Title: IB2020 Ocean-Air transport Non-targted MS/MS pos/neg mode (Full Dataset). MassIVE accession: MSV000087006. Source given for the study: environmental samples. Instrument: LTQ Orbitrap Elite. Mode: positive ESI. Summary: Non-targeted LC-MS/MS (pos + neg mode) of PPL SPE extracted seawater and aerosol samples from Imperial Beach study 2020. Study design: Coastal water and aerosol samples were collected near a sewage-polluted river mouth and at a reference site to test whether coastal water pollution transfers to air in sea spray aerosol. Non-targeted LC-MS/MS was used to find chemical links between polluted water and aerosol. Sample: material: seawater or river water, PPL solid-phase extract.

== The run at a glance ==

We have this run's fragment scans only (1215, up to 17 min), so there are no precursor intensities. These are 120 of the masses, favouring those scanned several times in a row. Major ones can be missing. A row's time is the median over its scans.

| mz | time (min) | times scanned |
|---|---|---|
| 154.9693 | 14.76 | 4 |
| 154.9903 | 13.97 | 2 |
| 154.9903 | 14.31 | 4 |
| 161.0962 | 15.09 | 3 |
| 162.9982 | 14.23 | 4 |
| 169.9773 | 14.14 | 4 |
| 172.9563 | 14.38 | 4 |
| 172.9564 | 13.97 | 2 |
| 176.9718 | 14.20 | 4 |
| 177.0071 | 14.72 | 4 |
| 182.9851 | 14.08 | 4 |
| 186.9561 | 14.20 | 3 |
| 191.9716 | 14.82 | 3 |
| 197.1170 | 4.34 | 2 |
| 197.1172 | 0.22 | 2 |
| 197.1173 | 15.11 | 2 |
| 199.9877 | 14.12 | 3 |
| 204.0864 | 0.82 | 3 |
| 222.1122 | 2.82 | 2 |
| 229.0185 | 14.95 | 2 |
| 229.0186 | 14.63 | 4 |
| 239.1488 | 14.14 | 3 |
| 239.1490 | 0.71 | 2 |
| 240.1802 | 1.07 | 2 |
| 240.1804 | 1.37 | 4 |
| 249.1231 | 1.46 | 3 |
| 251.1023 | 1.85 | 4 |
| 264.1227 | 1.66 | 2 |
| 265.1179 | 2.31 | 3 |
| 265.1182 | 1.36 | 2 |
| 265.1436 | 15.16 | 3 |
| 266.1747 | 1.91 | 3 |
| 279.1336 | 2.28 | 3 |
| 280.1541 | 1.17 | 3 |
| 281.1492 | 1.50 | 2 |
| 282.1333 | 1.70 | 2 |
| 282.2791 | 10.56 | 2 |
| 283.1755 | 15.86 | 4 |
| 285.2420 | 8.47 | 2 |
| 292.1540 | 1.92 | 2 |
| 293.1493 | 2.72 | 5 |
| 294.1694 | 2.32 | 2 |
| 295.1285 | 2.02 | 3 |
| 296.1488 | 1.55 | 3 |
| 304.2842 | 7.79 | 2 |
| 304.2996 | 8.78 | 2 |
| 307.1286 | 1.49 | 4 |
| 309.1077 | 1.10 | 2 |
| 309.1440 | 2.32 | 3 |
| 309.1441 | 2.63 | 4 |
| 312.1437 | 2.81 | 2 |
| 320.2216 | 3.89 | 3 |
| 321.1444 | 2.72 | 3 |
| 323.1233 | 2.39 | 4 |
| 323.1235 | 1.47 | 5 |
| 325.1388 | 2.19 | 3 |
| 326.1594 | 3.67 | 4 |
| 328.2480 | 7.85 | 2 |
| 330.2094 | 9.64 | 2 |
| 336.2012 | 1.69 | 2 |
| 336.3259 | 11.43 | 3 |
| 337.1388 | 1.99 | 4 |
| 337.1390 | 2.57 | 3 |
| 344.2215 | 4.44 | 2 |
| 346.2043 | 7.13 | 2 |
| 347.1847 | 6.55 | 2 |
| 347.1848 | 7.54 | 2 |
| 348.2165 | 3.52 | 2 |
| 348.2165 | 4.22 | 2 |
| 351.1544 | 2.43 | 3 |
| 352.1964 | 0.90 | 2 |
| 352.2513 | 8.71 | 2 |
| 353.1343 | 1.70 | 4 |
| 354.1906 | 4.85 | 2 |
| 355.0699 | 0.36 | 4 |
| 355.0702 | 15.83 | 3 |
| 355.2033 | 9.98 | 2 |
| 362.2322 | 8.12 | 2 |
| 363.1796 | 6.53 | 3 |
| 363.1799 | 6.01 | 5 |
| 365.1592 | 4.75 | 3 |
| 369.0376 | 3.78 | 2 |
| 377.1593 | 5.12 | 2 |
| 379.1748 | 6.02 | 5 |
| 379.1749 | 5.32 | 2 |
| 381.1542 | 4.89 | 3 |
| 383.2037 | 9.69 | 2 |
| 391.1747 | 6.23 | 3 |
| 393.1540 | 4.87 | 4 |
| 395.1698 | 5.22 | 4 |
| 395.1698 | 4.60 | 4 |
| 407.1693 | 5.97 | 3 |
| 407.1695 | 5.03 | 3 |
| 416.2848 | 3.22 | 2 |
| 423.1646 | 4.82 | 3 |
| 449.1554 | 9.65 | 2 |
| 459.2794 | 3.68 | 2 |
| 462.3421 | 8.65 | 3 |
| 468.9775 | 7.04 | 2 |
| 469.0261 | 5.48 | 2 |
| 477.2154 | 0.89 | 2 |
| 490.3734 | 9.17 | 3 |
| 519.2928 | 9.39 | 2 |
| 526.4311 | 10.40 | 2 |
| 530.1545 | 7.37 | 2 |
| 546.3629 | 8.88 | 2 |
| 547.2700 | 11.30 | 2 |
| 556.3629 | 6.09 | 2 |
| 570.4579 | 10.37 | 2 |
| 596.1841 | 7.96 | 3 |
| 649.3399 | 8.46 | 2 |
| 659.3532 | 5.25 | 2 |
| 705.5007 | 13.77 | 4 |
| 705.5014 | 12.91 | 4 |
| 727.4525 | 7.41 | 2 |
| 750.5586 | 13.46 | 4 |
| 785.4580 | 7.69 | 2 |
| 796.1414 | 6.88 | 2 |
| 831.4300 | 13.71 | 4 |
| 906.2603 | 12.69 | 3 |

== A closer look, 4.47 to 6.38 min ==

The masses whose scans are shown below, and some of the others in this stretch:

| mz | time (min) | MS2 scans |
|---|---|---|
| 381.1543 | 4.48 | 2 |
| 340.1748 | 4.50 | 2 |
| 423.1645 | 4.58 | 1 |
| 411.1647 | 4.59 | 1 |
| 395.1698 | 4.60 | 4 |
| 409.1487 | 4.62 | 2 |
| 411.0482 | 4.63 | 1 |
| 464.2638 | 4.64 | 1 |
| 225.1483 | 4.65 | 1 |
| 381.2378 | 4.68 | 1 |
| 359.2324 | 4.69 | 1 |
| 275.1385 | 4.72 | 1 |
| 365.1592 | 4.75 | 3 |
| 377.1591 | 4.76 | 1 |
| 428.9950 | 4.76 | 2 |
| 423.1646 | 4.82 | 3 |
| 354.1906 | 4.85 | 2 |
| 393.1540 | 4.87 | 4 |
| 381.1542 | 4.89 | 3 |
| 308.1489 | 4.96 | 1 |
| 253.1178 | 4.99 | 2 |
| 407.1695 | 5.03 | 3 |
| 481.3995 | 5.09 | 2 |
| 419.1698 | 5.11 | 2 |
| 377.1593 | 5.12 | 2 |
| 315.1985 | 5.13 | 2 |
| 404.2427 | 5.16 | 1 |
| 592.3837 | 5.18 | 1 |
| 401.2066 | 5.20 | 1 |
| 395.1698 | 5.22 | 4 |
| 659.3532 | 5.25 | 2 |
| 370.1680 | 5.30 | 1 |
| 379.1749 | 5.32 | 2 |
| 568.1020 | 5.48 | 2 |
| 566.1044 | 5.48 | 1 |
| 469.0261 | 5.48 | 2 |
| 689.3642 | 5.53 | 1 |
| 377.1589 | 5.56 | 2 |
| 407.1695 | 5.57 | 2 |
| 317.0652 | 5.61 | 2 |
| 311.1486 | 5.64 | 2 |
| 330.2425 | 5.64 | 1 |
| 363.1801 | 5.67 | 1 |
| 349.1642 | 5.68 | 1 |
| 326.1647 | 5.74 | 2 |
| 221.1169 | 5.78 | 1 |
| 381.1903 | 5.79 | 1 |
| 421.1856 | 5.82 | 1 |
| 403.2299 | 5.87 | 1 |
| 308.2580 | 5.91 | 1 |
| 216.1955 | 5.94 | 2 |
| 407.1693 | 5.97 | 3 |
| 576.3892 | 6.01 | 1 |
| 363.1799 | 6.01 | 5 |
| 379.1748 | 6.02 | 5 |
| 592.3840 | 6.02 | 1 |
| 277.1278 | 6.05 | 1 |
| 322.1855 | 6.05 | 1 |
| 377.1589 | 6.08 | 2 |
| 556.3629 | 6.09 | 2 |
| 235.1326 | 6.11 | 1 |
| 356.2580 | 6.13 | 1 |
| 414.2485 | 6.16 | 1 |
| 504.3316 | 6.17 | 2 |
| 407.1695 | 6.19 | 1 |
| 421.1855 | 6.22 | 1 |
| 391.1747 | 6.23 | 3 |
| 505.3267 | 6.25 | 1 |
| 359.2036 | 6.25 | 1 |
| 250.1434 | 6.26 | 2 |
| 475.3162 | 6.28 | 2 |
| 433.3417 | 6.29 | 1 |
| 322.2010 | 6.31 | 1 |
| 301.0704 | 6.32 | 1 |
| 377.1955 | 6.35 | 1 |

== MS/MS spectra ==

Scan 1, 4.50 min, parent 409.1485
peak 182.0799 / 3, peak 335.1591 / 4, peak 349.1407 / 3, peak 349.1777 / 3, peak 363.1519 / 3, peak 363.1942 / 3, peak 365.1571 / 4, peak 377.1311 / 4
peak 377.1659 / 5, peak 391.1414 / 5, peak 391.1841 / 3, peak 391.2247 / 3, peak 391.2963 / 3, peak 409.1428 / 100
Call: The ion is C20H25O9+. A better scan would help confirm this.

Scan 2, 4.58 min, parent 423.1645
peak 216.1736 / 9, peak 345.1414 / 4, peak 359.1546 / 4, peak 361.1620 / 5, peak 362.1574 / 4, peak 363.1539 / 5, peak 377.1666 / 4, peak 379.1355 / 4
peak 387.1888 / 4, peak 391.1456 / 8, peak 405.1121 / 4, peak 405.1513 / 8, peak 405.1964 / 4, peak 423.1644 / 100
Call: Tentative composition C21H27O9+.

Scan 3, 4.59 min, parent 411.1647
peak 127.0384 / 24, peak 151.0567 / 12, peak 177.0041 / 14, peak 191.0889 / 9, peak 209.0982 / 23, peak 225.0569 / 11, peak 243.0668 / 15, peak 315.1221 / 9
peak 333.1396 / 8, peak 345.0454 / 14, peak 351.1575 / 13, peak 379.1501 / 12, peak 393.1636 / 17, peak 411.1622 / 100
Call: The ion is C20H27O9+. A better scan would help confirm this.

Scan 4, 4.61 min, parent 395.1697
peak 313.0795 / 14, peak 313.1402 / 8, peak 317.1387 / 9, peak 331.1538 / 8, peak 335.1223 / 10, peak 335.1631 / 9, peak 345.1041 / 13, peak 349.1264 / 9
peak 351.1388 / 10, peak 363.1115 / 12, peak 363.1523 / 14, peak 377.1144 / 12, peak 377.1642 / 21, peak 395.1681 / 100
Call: Likely formula C20H26O8 ([M+H]+, ion C20H27O8+).

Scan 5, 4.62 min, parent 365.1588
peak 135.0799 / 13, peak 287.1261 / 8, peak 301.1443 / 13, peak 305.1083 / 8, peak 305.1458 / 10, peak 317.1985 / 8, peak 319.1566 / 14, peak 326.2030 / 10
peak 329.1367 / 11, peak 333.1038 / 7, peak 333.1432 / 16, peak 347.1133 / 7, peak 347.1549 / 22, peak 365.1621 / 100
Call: Mass differences fit 2 H2O to 329.1367. By mass alone: 135.0799 C9H11O+. Formula: undetermined. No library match.

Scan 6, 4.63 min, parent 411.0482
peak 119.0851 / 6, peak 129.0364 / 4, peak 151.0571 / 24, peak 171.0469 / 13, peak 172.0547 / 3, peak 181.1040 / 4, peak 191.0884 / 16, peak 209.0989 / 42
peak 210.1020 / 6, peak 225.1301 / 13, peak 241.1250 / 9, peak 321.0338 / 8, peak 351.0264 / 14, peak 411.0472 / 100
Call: Mass differences fit C2H4O2 to 351.0264. By mass alone: 119.0851 C9H11+. Ranked ion formulas (unconfirmed): C16H20BrN4O2S+, score 0.35; C19H20ClO4S2+, score 0.08. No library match.

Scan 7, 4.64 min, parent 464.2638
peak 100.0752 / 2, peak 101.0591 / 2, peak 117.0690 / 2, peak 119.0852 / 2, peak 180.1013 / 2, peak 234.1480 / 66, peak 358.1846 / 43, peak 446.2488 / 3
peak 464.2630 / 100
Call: Tentative composition C25H38NO7+. Estimated probability 0.54.
Assigned peaks: m/z 464.2630 precursor | m/z 358.1846 C17H28NO7+ loss of C8H10 | m/z 234.1480 C14H20NO2+

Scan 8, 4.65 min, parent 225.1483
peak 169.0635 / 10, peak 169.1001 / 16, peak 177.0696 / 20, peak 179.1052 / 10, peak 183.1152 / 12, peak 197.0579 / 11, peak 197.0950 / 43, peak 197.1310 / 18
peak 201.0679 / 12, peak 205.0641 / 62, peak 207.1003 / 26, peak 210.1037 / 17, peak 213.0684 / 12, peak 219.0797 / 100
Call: The ion is C13H21O3+. A better scan would help confirm this.

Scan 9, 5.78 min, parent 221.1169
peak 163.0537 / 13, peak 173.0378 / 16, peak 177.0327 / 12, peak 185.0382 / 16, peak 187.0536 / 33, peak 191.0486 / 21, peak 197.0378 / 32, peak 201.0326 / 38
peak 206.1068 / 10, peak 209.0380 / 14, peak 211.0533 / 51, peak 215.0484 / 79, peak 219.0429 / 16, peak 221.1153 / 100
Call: The ion is C13H17O3+. A better scan would help confirm this.

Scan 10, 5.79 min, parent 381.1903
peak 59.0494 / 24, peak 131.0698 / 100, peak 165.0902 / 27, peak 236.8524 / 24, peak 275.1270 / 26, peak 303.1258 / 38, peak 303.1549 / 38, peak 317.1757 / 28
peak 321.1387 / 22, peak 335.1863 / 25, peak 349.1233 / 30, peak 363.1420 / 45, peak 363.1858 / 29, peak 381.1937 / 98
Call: The ion is C20H29O7+. A better scan would help confirm this.

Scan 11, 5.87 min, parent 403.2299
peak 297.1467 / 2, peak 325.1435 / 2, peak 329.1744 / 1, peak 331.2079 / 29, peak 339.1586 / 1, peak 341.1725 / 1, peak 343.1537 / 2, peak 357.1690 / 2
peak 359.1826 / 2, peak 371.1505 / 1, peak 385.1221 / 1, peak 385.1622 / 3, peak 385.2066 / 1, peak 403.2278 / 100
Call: The ion is C18H36NaO8+. A better scan would help confirm this. Estimated probability 0.93.
Assigned peaks: m/z 403.2278 precursor | m/z 331.2079 C15H32NaO6+ loss of C3H4O2

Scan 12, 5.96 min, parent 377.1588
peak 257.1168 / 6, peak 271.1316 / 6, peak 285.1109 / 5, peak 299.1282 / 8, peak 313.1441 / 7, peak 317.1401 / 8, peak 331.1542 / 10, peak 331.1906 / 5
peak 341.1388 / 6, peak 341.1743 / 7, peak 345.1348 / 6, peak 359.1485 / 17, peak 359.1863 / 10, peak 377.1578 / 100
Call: The ion is C20H25O7+. A better scan would help confirm this.

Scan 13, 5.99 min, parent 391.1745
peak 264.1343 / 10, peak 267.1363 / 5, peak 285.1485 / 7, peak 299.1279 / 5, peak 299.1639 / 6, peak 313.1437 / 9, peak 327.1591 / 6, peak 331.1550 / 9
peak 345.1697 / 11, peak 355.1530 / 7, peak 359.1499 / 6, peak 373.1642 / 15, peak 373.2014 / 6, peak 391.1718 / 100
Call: Likely formula C21H26O7 ([M+H]+, ion C21H27O7+).

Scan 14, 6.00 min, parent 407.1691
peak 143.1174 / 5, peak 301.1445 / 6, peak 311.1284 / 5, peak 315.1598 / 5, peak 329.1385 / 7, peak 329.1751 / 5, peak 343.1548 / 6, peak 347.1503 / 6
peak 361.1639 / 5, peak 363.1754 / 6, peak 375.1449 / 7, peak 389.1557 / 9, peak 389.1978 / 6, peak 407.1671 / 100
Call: Tentative composition C21H27O8+.

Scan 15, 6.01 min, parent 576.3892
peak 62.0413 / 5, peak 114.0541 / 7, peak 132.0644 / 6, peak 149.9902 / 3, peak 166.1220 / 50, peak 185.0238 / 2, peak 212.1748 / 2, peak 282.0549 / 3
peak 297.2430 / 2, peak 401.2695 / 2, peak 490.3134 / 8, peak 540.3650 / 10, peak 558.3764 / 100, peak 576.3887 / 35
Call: Tentative composition C33H54NO7+. Estimated probability 0.76.
Assigned peaks: m/z 576.3887 precursor | m/z 558.3764 C33H52NO6+ loss of H2O | m/z 540.3650 C33H50NO5+ loss of 2 H2O | m/z 490.3134 C28H44NO6+ loss of C5H10O | m/z 166.1220 C10H16NO+ | m/z 132.0644 C5H10NO3+ | m/z 114.0541 C5H8NO2+

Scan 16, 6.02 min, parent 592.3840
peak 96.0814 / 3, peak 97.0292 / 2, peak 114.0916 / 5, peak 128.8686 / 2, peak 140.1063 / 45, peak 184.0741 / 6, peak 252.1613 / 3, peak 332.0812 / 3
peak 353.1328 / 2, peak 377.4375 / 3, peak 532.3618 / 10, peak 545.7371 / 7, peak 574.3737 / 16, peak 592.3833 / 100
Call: Tentative composition C33H54NO8+. A better scan would help confirm this. Estimated probability 0.89.
Assigned peaks: m/z 592.3833 precursor | m/z 532.3618 C31H50NO6+ loss of C2H4O2 | m/z 140.1063 C8H14NO+ | m/z 114.0916 C6H12NO+

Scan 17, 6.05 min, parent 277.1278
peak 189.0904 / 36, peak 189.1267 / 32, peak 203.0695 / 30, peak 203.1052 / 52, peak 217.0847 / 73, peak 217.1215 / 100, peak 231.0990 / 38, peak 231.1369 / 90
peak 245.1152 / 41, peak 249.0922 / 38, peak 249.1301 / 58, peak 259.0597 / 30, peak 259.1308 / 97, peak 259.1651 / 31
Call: Tentative composition C12H21O7+. A better scan would help confirm this.

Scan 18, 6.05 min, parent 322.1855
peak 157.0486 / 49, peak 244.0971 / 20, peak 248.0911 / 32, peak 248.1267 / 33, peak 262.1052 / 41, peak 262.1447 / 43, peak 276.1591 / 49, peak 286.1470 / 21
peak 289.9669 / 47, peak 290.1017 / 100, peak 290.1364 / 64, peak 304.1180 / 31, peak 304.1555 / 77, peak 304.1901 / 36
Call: Tentative composition C14H28NO7+. A better scan would help confirm this.

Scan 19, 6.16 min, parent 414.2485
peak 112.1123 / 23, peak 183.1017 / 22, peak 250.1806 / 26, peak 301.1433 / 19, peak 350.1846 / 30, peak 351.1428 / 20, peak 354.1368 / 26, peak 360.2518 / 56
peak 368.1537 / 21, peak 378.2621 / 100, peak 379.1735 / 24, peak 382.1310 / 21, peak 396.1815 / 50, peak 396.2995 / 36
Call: Tentative composition C21H36NO7+. A better scan would help confirm this.

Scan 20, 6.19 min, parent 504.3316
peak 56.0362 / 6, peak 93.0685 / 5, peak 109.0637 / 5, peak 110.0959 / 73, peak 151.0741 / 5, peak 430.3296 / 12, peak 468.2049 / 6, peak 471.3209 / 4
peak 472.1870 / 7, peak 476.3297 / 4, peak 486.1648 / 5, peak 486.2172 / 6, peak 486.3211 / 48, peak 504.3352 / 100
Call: Mass differences fit C2H2O3 to 430.3296. By mass alone: 110.0959 C7H12N+. Formula: undetermined. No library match.

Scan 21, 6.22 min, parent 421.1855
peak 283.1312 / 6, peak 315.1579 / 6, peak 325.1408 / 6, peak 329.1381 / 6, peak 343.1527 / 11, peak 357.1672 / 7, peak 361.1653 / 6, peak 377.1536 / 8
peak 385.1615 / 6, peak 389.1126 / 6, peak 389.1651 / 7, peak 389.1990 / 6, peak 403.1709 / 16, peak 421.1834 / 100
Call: Likely formula C22H28O8 ([M+H]+, ion C22H29O8+). Estimated probability 0.85.
Assigned peaks: m/z 421.1834 precursor | m/z 385.1615 C22H25O6+ loss of 2 H2O | m/z 357.1672 C21H25O5+ loss of CH2O2 + H2O | m/z 343.1527 C20H23O5+ loss of C2H6O3 | m/z 325.1408 C20H21O4+ | m/z 315.1579 C19H23O4+ loss of C3H6O4 | m/z 283.1312 C18H19O3+ loss of C4H10O5

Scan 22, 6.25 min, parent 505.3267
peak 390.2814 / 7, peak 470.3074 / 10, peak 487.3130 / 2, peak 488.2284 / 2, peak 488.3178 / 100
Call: The ion is C28H45N2O6+. A better scan would help confirm this. Much of the strong signal is not assigned to this ion.

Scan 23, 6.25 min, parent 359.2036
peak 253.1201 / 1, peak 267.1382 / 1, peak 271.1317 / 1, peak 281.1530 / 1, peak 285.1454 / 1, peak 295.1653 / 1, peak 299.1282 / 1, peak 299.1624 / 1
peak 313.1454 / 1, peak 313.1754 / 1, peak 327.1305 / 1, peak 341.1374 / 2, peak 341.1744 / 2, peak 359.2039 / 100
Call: Probably not a sample metabolite as such: calcium adduct ion, CaC16H35N2O2S+. Estimated probability 0.53.

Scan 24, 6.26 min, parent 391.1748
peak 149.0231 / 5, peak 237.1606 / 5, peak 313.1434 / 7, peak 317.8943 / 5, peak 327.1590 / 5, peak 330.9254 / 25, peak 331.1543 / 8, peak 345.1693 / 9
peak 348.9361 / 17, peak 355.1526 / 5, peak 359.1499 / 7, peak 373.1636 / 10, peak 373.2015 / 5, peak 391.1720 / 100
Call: Likely formula C21H26O7 ([M+H]+, ion C21H27O7+).

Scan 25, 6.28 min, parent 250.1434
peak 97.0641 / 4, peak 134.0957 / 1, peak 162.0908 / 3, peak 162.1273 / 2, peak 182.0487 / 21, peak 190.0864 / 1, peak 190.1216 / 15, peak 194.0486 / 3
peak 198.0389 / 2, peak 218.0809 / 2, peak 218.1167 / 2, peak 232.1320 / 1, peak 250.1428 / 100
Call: The ion is C14H20NO3+.

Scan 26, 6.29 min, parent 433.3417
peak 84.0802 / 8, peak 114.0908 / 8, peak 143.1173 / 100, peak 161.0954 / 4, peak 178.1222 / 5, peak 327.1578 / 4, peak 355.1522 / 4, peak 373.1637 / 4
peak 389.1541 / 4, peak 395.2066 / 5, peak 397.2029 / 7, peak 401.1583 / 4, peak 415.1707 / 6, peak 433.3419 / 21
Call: By mass alone: 143.1173 C7H15N2O+, 114.0908 C6H12NO+, 84.0802 C5H10N+. Ranked ion formulas (unconfirmed): C26H45N2O3+, score 0.33. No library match.

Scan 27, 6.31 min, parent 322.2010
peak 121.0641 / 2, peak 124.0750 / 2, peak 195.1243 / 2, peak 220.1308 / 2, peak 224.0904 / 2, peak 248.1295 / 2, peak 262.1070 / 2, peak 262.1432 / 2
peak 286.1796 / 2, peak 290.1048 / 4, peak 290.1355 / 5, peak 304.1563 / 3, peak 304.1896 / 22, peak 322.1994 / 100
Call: Tentative composition C18H28NO4+. Estimated probability 0.64.
Assigned peaks: m/z 322.1994 precursor | m/z 304.1896 C18H26NO3+ loss of H2O | m/z 286.1796 C18H24NO2+ loss of 2 H2O | m/z 262.1432 C15H20NO3+ loss of C3H8O | m/z 224.0904 C11H14NO4+ loss of C7H14 | m/z 195.1243 C11H17NO2+• | m/z 124.0750 C7H10NO+ loss of C11H18O3 | m/z 121.0641 C8H9O+

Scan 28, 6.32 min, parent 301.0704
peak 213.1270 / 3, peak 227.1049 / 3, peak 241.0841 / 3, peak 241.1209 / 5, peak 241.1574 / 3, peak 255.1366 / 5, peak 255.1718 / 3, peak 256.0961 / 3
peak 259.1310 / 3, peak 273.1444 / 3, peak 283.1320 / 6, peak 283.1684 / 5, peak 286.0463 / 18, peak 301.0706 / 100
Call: The ion is C16H13O6+.

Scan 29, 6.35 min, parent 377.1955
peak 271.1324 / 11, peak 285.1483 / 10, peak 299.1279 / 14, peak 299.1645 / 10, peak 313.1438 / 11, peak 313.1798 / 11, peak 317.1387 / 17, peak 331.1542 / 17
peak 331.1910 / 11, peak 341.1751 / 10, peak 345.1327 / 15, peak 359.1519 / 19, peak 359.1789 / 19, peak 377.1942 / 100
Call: The ion is C21H29O6+. A better scan would help confirm this.

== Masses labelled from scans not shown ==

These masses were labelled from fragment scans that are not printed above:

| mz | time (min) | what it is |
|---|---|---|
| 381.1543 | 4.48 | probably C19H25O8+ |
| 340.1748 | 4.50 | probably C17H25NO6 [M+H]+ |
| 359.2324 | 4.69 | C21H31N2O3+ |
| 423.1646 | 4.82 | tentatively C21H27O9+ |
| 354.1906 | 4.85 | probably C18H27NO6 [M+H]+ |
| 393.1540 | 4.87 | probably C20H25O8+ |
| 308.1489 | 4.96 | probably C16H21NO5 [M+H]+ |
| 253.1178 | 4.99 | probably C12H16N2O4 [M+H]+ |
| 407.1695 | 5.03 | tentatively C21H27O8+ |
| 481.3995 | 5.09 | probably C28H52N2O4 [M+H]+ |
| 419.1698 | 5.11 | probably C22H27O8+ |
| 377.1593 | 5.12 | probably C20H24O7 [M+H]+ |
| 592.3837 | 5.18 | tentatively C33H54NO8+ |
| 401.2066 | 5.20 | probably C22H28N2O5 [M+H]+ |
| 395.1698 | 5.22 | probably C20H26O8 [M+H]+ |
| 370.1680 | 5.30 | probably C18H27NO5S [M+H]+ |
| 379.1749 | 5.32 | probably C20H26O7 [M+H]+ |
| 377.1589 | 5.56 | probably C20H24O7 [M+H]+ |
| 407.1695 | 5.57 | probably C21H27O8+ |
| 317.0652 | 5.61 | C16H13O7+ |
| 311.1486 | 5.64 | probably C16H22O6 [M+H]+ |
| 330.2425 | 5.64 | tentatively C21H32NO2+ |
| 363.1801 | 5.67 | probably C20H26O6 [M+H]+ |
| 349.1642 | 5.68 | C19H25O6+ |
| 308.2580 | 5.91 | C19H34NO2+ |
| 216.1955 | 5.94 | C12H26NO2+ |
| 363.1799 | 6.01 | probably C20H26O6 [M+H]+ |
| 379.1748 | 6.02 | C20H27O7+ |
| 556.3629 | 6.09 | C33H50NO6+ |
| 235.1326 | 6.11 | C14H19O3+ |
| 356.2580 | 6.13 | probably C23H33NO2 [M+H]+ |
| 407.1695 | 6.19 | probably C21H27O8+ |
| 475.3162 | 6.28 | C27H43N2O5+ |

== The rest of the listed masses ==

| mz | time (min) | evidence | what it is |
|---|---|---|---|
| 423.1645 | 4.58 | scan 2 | tentatively C21H27O9+ |
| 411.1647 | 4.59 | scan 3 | probably C20H27O9+ |
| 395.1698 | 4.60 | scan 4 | probably C20H26O8 [M+H]+ |
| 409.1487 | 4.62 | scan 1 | probably C20H25O9+ |
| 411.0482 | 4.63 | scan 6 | unlabelled |
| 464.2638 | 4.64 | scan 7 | tentatively C25H38NO7+ |
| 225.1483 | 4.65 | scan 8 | probably C13H21O3+ |
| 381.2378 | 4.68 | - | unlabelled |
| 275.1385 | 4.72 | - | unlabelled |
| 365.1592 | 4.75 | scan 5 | unlabelled |
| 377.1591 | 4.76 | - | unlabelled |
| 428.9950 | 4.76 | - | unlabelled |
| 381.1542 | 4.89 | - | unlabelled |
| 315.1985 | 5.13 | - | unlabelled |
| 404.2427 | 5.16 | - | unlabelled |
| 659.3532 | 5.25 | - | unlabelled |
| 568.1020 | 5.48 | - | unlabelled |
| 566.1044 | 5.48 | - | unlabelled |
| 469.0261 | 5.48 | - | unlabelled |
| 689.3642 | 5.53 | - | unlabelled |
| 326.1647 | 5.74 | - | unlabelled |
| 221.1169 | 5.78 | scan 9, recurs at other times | probably C13H17O3+ (perhaps background, or a peak's tail) |
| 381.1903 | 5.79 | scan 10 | probably C20H29O7+ |
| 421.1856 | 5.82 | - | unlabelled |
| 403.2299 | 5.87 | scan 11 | probably C18H36NaO8+ |
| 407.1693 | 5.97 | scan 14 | tentatively C21H27O8+ |
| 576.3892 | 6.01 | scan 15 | tentatively C33H54NO7+ |
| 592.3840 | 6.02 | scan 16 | tentatively C33H54NO8+ |
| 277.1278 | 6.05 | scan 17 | tentatively C12H21O7+ |
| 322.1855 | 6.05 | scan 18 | tentatively C14H28NO7+ |
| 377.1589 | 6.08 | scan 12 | probably C20H25O7+ |
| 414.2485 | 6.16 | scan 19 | tentatively C21H36NO7+ |
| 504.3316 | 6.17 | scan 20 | unlabelled |
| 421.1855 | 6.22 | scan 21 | probably C22H28O8 [M+H]+ |
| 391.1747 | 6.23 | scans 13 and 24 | probably C21H26O7 [M+H]+ |
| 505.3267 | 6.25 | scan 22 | probably C28H45N2O6+ (the spectrum may be mixed) |
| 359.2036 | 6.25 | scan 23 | probably a calcium adduct ion |
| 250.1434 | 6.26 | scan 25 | probably C14H20NO3+ |
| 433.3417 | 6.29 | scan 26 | unlabelled |
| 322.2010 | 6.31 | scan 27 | tentatively C18H28NO4+ |
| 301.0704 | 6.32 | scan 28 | probably C16H13O6+ |
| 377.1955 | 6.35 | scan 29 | probably C21H29O6+ |